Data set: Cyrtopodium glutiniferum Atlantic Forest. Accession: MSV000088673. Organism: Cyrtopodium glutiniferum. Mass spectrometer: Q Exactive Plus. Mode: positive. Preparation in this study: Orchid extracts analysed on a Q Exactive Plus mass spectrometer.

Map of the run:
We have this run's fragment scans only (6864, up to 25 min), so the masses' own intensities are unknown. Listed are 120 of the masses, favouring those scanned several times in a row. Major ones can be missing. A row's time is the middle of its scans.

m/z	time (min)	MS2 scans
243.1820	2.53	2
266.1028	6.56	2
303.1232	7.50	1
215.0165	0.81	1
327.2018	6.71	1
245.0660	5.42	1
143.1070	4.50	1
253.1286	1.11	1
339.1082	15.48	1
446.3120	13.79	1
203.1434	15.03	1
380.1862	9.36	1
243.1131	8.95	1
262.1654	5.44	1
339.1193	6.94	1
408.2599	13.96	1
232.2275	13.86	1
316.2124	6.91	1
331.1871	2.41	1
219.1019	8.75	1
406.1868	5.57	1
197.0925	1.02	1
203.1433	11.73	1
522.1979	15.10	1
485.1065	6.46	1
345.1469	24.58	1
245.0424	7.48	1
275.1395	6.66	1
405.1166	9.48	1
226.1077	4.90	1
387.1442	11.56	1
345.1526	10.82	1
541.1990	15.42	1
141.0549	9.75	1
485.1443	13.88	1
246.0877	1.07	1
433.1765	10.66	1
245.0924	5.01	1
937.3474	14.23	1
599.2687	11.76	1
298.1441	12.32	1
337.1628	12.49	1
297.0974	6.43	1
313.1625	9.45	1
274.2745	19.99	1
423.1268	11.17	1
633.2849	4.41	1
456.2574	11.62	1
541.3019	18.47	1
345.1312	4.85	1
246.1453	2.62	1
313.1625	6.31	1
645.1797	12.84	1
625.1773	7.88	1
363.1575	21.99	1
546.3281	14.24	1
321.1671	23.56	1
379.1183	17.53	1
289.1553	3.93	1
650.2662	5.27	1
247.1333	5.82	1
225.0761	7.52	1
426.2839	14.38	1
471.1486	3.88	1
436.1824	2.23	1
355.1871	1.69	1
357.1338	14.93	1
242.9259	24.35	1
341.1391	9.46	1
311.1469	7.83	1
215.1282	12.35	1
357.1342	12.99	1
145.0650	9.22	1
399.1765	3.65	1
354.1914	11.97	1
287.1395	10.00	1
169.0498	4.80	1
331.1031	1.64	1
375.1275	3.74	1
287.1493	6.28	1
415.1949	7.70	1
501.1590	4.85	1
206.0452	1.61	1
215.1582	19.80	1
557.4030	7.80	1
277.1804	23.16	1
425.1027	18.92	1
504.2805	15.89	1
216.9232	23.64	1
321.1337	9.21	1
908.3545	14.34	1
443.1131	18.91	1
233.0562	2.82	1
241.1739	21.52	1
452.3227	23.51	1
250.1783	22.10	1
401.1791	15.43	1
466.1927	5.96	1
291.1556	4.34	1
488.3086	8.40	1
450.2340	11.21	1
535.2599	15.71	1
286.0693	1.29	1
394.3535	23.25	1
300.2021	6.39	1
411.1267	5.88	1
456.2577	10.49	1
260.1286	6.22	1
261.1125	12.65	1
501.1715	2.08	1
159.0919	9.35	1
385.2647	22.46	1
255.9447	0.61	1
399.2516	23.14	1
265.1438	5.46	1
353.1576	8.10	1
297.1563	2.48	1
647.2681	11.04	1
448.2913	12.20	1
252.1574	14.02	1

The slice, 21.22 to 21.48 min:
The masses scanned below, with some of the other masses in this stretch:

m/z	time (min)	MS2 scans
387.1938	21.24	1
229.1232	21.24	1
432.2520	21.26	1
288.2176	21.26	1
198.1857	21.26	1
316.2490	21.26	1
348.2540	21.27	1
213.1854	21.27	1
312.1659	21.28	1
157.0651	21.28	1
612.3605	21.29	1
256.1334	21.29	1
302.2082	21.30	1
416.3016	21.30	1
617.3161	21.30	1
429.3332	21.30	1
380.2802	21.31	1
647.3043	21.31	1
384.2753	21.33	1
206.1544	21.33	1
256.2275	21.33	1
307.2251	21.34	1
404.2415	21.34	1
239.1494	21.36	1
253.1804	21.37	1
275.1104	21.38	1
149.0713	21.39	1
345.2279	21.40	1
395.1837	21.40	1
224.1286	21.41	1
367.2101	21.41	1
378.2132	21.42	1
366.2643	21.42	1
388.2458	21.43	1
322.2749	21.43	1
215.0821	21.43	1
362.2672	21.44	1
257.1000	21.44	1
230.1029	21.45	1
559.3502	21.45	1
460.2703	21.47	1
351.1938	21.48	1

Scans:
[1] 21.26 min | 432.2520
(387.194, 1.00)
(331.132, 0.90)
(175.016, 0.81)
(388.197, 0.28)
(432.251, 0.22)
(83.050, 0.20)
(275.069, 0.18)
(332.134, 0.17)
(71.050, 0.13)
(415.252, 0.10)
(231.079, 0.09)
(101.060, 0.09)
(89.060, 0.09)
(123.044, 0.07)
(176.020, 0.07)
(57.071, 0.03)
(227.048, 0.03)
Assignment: Low-mass fragments fit 123.044 C7H7O2+, 101.060 C5H9O2+, 89.060 C4H9O2+, 83.050 C5H7O+. Tentative formulas, best first: C21H39NO6P+, score 0.30.

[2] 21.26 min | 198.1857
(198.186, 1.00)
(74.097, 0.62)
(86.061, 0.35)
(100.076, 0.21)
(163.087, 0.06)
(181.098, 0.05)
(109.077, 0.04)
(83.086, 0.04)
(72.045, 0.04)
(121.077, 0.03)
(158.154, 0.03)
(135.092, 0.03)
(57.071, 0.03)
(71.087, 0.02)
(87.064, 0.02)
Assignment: The ion is C12H24NO+. (p = 0.94).
Fragment ions: 57.071 C4H9+ (C8H15NO lost) | 72.045 C3H6NO+ (C9H18 lost) | 74.097 C4H12N+ (C8H12O lost) | 83.086 C6H11+ (C6H13NO lost) | 86.061 C4H8NO+ (C8H16 lost) | 100.076 C5H10NO+ (C7H14 lost) | 158.154 C9H20NO+ (C3H4 lost) | 198.186 precursor

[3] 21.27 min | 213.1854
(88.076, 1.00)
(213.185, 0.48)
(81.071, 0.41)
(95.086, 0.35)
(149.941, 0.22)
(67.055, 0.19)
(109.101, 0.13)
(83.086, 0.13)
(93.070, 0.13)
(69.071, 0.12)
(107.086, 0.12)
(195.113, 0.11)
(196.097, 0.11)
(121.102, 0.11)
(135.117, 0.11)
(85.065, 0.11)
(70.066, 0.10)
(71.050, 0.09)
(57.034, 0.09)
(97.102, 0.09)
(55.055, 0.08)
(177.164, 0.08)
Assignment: Low-mass fragments fit 109.101 C8H13+, 97.102 C7H13+, 95.086 C7H11+, 85.065 C5H9O+, 83.086 C6H11+, 81.071 C6H9+, 71.050 C4H7O+, 69.071 C5H9+, 55.055 C4H7+.

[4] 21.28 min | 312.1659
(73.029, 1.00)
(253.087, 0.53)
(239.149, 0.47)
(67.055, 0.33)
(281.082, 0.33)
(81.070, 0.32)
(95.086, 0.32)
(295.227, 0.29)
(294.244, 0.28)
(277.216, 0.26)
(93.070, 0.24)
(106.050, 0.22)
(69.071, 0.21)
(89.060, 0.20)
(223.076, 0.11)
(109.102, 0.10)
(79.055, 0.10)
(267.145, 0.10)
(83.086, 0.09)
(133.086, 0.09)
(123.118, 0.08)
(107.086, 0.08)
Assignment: Best ion formula, uncertain: C12H26NO8+. This spectrum alone may not be enough to confirm it. (p = 0.67).
Fragment ions: 67.055 C5H7+ | 69.071 C5H9+ | 73.029 C3H5O2+ | 79.055 C6H7+ | 81.070 C6H9+ | 83.086 C6H11+ | 89.060 C4H9O2+ | 93.070 C7H9+ | 95.086 C7H11+ | 107.086 C8H11+ | 109.102 C8H13+ | 123.118 C9H15+ | 133.086 C6H13O3+ (C6H13NO5 lost) | 267.145 C11H23O7+ (CH3NO lost)

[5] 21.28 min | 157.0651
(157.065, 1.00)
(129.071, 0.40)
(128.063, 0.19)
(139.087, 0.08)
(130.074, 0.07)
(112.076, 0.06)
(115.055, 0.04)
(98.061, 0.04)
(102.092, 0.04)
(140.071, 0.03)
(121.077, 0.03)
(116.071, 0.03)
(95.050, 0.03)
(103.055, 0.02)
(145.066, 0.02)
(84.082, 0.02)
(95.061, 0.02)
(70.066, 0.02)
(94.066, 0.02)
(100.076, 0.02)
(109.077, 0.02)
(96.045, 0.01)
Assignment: Best ion formula, uncertain: C11H9O+. (p = 0.88).
Fragment ions: 103.055 C8H7+ (C3H2O lost) | 115.055 C9H7+ (C2H2O lost) | 128.063 C10H8+• | 129.071 C10H9+ (CO lost)

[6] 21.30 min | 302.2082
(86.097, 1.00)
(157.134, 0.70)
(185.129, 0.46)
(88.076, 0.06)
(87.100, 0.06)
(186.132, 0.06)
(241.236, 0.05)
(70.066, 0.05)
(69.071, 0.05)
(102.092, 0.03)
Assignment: [M+H]+ of C14H27N3O4; a weak lead is Ala-Ile-Val, CCC(C)C(NC(=O)C(C)N)C(=O)NC(C(=O)O)C(C)C or something close to it. (p = 0.57).
Fragment ions: 69.071 C5H9+ | 70.066 C4H8N+ | 86.097 C5H12N+ | 88.076 C4H10NO+ | 157.134 C8H17N2O+ (C6H11NO3 lost) | 185.129 C9H17N2O2+ (C5H11NO2 lost)

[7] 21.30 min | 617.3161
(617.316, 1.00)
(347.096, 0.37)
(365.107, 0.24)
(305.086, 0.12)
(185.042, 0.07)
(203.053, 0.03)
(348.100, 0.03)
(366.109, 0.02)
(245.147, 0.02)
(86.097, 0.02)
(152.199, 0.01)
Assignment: Likely formula C28H50O13 ([M+Na]+, ion C28H50NaO13+). (p = 0.81).
Fragment ions: 185.042 C6H10NaO5+ | 203.053 C6H12NaO6+ | 305.086 C10H18NaO9+ | 347.096 C12H20NaO10+ | 365.107 C12H22NaO11+ | 617.316 precursor

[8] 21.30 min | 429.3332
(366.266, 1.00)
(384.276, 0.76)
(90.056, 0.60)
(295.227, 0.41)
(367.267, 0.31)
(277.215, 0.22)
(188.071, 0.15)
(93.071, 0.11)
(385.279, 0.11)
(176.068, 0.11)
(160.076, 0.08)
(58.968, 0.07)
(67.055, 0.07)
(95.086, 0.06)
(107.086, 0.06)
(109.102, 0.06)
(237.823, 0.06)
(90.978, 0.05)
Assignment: Losses from the precursor: C2H7N to 384.276. Tentative formulas, best first: C23H45N2O5+, score 0.59. Top candidate: [M+H]+ of C23H44N2O5. Under C23H45N2O5+: assigned product ions: 384.276 C21H38NO5+, 366.266 C21H36NO4+, 188.071 C11H10NO2+, 160.076 C10H10NO+, 109.102 C8H13+, 107.086 C8H11+, 95.086 C7H11+, 93.071 C7H9+, 90.056 C3H8NO2+, 67.055 C5H7+.

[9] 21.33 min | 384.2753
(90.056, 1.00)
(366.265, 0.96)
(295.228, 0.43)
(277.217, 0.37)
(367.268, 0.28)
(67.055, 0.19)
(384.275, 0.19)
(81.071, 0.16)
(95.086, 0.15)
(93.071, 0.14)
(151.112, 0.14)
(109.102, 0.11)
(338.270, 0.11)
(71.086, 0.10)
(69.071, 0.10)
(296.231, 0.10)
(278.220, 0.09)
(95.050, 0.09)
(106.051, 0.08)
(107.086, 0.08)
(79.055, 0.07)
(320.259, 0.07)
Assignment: The ion is C21H38NO5+. (p = 1.00). Likely class: Carboxylic acids and derivatives.
Fragment ions: 67.055 C5H7+ | 69.071 C5H9+ | 71.086 C5H11+ | 79.055 C6H7+ | 81.071 C6H9+ | 90.056 C3H8NO2+ | 93.071 C7H9+ | 95.050 C6H7O+ | 95.086 C7H11+ | 106.051 C3H8NO3+ | 107.086 C8H11+ | 109.102 C8H13+ | 151.112 C10H15O+ | 277.217 C18H29O2+ (C3H9NO3 lost) | 295.228 C18H31O3+ (C3H7NO2 lost) | 366.265 C21H36NO4+ (H2O lost) | 384.275 precursor

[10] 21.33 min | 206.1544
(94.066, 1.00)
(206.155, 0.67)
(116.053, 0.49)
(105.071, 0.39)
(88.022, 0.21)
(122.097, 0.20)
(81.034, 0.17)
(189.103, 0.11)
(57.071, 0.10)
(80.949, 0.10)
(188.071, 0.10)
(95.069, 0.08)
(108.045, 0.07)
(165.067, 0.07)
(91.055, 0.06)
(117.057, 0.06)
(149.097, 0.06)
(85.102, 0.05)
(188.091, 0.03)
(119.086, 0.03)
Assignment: Likely formula C13H19NO ([M+H]+, ion C13H20NO+). (p = 0.98).
Fragment ions: 57.071 C4H9+ (C9H11NO lost) | 81.034 C5H5O+ (C8H15N lost) | 85.102 C6H13+ (C7H7NO lost) | 91.055 C7H7+ (C6H13NO lost) | 94.066 C6H8N+ (C7H12O lost) | 105.071 C8H9+ (C5H11NO lost) | 108.045 C6H6NO+ (C7H14 lost) | 122.097 C8H12N+ (C5H8O lost) | 149.097 C10H13O+ (C3H7N lost) | 206.155 precursor

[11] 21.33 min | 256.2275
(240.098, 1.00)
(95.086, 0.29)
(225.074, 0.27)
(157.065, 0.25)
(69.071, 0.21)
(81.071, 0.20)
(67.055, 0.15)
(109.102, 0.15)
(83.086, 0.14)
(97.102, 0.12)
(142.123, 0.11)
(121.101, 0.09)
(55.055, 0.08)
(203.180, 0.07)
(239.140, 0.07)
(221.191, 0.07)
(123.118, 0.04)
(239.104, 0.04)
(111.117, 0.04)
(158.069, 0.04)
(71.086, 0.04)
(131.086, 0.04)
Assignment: Likely formula C15H26O2 ([M+NH4]+, ion C15H30NO2+). Some main peaks are unassigned, so the spectrum may be mixed.

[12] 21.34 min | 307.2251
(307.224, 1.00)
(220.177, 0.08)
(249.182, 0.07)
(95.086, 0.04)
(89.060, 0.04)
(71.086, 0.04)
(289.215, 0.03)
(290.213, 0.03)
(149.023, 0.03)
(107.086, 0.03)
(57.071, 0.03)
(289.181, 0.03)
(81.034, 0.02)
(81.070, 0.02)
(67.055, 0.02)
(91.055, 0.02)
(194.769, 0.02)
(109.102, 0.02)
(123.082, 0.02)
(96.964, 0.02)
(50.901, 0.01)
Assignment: Losses from the precursor: H2O to 289.215. Low-mass fragments fit 109.102 C8H13+, 107.086 C8H11+, 95.086 C7H11+, 91.055 C7H7+, 89.060 C4H9O2+, 81.070 C6H9+, 81.034 C5H5O+, 71.086 C5H11+, 67.055 C5H7+. Commonly read as 91.055 (benzyl or tropylium), 89.060 (polyethylene glycol unit), though other structures fit.

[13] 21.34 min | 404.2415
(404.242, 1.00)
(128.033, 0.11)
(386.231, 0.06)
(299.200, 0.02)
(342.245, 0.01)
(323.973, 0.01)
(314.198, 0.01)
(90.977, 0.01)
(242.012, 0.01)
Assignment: Best ion formula, uncertain: C21H35NNaO5+. (p = 0.52).
Fragment ions: 128.033 C3H7NNaO3+ | 299.200 C18H28NaO2+ (C3H7NO3 lost) | 314.198 C16H28NO5+ (C5H7Na lost) | 404.242 precursor

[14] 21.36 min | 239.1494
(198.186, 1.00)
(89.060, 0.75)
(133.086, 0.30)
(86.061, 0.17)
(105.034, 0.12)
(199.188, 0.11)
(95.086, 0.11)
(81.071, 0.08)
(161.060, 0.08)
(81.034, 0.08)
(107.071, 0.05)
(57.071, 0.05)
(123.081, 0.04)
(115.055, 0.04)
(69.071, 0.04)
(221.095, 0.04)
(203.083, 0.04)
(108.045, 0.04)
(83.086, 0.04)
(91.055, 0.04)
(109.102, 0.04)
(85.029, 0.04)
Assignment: Best ion formula, uncertain: C10H23O6+.

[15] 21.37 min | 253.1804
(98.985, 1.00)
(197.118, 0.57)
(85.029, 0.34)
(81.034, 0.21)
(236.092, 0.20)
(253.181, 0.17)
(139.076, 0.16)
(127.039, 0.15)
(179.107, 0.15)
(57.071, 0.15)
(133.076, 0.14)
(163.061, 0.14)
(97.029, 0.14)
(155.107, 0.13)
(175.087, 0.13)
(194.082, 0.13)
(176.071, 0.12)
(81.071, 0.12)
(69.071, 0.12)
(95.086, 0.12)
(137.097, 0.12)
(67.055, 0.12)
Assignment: Losses from the precursor: C4H8 to 197.118. Low-mass fragments fit 137.097 C9H13O+, 127.039 C6H7O3+, 97.029 C5H5O2+, 95.086 C7H11+, 85.029 C4H5O2+, 81.071 C6H9+, 81.034 C5H5O+, 69.071 C5H9+, 67.055 C5H7+.

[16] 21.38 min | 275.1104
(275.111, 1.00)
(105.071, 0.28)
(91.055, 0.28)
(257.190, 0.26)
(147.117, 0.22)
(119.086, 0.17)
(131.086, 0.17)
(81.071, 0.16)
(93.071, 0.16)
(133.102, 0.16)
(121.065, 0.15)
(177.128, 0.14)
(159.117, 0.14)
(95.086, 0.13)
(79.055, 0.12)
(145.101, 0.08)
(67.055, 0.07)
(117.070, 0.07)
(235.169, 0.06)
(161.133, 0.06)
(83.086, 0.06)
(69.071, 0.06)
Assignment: Best ion formula, uncertain: C16H19O2S+. (p = 0.60).
Fragment ions: 67.055 C5H7+ | 69.071 C5H9+ | 79.055 C6H7+ (C10H12O2S lost) | 81.071 C6H9+ (C10H10O2S lost) | 83.086 C6H11+ (C10H8O2S lost) | 91.055 C7H7+ (C9H12O2S lost) | 93.071 C7H9+ (C9H10O2S lost) | 95.086 C7H11+ (C9H8O2S lost) | 105.071 C8H9+ (C8H10O2S lost) | 117.070 C9H9+ (C7H10O2S lost) | 119.086 C9H11+ (C7H8O2S lost) | 121.065 C8H9O+ (C8H10OS lost) | 131.086 C10H11+ (C6H8O2S lost) | 133.102 C10H13+ (C6H6O2S lost) | 145.101 C11H13+ (C5H6O2S lost) | 147.117 C11H15+ (C5H4O2S lost) | 159.117 C12H15+ (C4H4O2S lost) | 161.133 C12H17+ (C4H2O2S lost) | 177.128 C12H17O+ (C4H2OS lost) | 275.111 precursor

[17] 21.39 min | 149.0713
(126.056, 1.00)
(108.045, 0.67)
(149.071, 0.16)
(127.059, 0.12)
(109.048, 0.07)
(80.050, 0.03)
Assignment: Best ion formula, uncertain: C8H9N2O+. Some main peaks are unassigned, so the spectrum may be mixed.

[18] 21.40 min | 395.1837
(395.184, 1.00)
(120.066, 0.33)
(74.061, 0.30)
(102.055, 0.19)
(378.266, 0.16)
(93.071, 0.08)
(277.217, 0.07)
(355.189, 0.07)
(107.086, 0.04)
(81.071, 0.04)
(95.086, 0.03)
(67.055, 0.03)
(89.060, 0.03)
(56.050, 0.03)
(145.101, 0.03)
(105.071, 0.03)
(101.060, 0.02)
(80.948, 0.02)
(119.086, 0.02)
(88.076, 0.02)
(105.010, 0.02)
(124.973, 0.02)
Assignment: Low-mass fragments fit 120.066 C4H10NO3+, 119.086 C9H11+, 107.086 C8H11+, 105.071 C8H9+, 102.055 C4H8NO2+, 101.060 C5H9O2+, 95.086 C7H11+, 93.071 C7H9+, 89.060 C4H9O2+, 88.076 C4H10NO+, 81.071 C6H9+, 74.061 C3H8NO+.

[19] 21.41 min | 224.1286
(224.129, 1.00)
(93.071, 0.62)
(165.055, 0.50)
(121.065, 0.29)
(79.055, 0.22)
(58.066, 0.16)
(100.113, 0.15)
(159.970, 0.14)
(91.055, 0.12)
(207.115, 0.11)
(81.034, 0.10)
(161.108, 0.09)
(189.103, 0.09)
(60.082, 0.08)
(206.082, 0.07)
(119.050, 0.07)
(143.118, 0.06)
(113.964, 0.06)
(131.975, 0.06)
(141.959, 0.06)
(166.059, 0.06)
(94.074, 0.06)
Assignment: The ion is C12H18NO3+. (p = 1.00).
Fragment ions: 58.066 C3H8N+ (C9H10O3 lost) | 60.082 C3H10N+ (C9H8O3 lost) | 79.055 C6H7+ (C6H11NO3 lost) | 81.034 C5H5O+ (C7H13NO2 lost) | 91.055 C7H7+ (C5H11NO3 lost) | 93.071 C7H9+ (C5H9NO3 lost) | 100.113 C6H14N+ (C6H4O3 lost) | 119.050 C8H7O+ (C4H11NO2 lost) | 121.065 C8H9O+ (C4H9NO2 lost) | 165.055 C9H9O3+ (C3H9N lost) | 224.129 precursor

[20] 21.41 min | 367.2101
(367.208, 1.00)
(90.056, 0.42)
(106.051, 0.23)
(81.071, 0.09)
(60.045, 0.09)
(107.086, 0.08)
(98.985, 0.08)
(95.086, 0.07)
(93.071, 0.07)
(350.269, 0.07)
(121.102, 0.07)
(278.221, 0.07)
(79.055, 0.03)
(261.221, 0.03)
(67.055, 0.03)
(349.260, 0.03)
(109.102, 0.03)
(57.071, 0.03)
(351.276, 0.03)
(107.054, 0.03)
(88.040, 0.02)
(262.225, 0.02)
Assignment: Low-mass fragments fit 121.102 C9H13+, 109.102 C8H13+, 107.086 C8H11+, 106.051 C3H8NO3+, 95.086 C7H11+, 93.071 C7H9+, 90.056 C3H8NO2+, 88.040 C3H6NO2+, 81.071 C6H9+, 79.055 C6H7+, 57.071 C4H9+.

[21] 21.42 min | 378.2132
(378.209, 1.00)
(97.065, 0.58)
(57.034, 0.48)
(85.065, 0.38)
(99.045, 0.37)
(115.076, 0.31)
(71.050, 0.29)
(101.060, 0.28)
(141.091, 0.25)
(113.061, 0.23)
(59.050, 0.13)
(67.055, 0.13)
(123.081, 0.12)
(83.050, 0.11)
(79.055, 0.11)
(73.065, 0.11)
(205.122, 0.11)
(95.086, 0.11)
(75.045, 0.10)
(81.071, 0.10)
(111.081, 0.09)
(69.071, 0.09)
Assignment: Low-mass fragments fit 141.091 C8H13O2+, 123.081 C8H11O+, 115.076 C6H11O2+, 113.061 C6H9O2+, 111.081 C7H11O+, 101.060 C5H9O2+, 99.045 C5H7O2+, 97.065 C6H9O+, 95.086 C7H11+, 85.065 C5H9O+, 83.050 C5H7O+, 81.071 C6H9+, 79.055 C6H7+, 73.065 C4H9O+, 71.050 C4H7O+, 69.071 C5H9+, 67.055 C5H7+.

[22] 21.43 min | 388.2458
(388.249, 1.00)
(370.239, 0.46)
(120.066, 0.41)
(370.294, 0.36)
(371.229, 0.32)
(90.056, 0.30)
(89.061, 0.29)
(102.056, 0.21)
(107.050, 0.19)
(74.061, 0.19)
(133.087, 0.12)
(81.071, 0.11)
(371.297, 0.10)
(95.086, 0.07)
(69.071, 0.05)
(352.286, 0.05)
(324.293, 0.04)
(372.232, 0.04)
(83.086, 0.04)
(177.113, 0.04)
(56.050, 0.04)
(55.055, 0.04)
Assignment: Likely formula C21H35NO4 ([M+Na]+, ion C21H35NNaO4+). (p = 0.90). Likely class: Carboxylic acids and derivatives. Another ion of the same compound would help confirm this.
Fragment ions: 55.055 C4H7+ | 56.050 C3H6N+ | 69.071 C5H9+ | 74.061 C3H8NO+ | 81.071 C6H9+ | 83.086 C6H11+ | 90.056 C3H8NO2+ | 95.086 C7H11+ | 102.056 C4H8NO2+ | 107.050 C7H7O+ | 120.066 C4H10NO3+ | 388.249 precursor

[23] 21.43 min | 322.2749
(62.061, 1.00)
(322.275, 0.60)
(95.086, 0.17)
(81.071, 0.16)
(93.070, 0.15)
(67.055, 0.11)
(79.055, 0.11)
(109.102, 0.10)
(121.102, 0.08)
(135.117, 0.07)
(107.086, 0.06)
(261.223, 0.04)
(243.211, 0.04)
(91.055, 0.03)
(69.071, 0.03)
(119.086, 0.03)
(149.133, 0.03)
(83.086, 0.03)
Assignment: Tentatively the lipid NAE 18:3 (C20H35NO2, [M+H]+). (p = 0.97).
Fragment ions: 62.061 C2H8NO+ | 67.055 C5H7+ | 79.055 C6H7+ | 81.071 C6H9+ | 93.070 C7H9+ | 95.086 C7H11+ | 107.086 C8H11+ | 109.102 C8H13+ | 121.102 C9H13+ | 135.117 C10H15+ (C10H21NO2 lost) | 322.275 precursor

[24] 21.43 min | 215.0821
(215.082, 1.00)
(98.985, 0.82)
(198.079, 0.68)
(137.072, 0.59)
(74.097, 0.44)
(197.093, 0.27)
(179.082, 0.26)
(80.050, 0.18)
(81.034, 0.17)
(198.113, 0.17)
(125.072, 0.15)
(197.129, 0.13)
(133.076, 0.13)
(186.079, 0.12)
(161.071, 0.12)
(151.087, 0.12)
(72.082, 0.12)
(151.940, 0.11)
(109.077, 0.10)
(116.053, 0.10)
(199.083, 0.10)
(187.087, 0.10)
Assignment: The ion is C12H11N2O2+.

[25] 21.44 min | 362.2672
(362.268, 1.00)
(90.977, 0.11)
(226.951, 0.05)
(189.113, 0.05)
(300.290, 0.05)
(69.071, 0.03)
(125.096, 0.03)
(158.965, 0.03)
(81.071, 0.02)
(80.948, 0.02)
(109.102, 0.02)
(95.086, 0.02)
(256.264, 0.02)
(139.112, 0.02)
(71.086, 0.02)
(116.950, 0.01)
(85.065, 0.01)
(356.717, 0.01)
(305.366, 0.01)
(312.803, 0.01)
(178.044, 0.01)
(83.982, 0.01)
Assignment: Low-mass fragments fit 139.112 C9H15O+, 125.096 C8H13O+, 109.102 C8H13+, 95.086 C7H11+, 85.065 C5H9O+, 81.071 C6H9+, 71.086 C5H11+, 69.071 C5H9+.

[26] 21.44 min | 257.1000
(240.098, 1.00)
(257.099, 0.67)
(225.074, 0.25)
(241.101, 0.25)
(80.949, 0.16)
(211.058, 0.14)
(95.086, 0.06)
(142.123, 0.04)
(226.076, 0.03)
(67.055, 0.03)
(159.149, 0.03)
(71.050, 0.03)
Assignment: Losses from the precursor: CH4O to 225.074, C2H6O to 211.058. Low-mass fragments fit 95.086 C7H11+. Tentative formulas, best first: C16H17OS+, score 0.38.

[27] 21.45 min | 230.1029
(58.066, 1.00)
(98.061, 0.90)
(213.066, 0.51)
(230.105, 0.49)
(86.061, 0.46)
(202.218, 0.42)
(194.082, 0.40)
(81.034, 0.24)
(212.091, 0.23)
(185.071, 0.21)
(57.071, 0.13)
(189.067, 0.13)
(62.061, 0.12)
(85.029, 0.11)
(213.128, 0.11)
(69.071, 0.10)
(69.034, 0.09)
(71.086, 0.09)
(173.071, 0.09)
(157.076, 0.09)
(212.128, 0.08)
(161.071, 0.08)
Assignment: The ion is C10H16NO5+. (p = 0.94).
Ranked candidates for C10H17NO6 [M+H-H2O]+: Linamarin, CC(C)(C#N)OC1OC(CO)C(O)C(O)C1O, p=25% | something else, p=75%
Fragment ions: 57.071 C4H9+ (C6H7NO5 lost) | 58.066 C3H8N+ (C7H8O5 lost) | 62.061 C2H8NO+ (C8H8O4 lost) | 69.034 C4H5O+ (C6H11NO4 lost) | 69.071 C5H9+ (C5H7NO5 lost) | 71.086 C5H11+ (C5H5NO5 lost) | 81.034 C5H5O+ (C5H11NO4 lost) | 85.029 C4H5O2+ (C6H11NO3 lost) | 86.061 C4H8NO+ (C6H8O4 lost) | 98.061 C5H8NO+ (C5H8O4 lost) | 194.082 C10H12NO3+ (2 H2O lost) | 230.105 precursor

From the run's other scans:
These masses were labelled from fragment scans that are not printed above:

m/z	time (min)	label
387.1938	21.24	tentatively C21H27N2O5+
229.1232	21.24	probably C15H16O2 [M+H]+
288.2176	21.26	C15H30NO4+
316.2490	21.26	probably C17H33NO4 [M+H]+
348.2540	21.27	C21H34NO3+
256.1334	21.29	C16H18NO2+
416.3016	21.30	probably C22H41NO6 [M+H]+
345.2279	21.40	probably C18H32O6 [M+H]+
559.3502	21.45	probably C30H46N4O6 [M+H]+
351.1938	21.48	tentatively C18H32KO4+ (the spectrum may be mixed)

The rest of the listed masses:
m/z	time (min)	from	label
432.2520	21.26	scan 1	unknown
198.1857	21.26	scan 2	C12H24NO+
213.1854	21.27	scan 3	unknown
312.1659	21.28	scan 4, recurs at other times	tentatively C12H26NO8+ (perhaps background, or a peak's tail)
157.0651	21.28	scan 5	tentatively C11H9O+
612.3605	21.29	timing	probably [M+NH4]+ of the molecule that gives 617.3161 (C28H50O13)
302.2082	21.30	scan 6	tentatively Ala-Ile-Val or an isomer, C14H27N3O4 [M+H]+
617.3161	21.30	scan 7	probably C28H50O13 [M+Na]+
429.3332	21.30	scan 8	unknown
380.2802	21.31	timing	probably [M+H-2H2O]+ of the molecule that gives 416.3016 (C22H41NO6)
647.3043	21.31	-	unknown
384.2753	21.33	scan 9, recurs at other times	C21H38NO5+ (perhaps background, or a peak's tail)
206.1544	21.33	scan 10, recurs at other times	probably C13H19NO [M+H]+ (perhaps background, or a peak's tail)
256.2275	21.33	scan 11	probably C15H26O2 [M+NH4]+ (the spectrum may be mixed)
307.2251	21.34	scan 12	unknown
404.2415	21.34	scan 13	tentatively C21H35NNaO5+
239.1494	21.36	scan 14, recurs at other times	tentatively C10H23O6+ (perhaps background, or a peak's tail)
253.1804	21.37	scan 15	unknown
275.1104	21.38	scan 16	tentatively C16H19O2S+
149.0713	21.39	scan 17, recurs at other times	tentatively C8H9N2O+ (the spectrum may be mixed) (perhaps background, or a peak's tail)
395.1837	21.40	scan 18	unknown
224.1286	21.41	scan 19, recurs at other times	C12H18NO3+ (perhaps background, or a peak's tail)
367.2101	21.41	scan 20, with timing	probably [M+Na]+ of the molecule that gives 345.2279 (C18H32O6)
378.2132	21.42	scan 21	unknown
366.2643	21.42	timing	probably [M+H]+ of the molecule that gives 388.2458 (C21H35NO4)
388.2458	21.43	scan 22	probably C21H35NO4 [M+Na]+
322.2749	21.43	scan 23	tentatively NAE 18:3, C20H35NO2 [M+H]+
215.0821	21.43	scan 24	probably C12H11N2O2+
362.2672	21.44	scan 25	unknown
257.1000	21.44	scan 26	unknown
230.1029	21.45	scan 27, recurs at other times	C10H16NO5+ (perhaps background, or a peak's tail)
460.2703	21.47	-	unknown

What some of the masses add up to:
- At 21.30 min, 2 masses probably come from one molecule, C22H41NO6: 416.3016 [M+H]+ and 380.2802 [M+H-2H2O]+.
- At 21.30 min, 2 masses probably come from one molecule, C28H50O13: 617.3161 [M+Na]+ and 612.3605 [M+NH4]+.
- At 21.40 min, 2 masses probably come from one molecule, C18H32O6: 345.2279 [M+H]+ and 367.2101 [M+Na]+.
- At 21.43 min, 2 masses probably come from one molecule, C21H35NO4: 388.2458 [M+Na]+ and 366.2643 [M+H]+.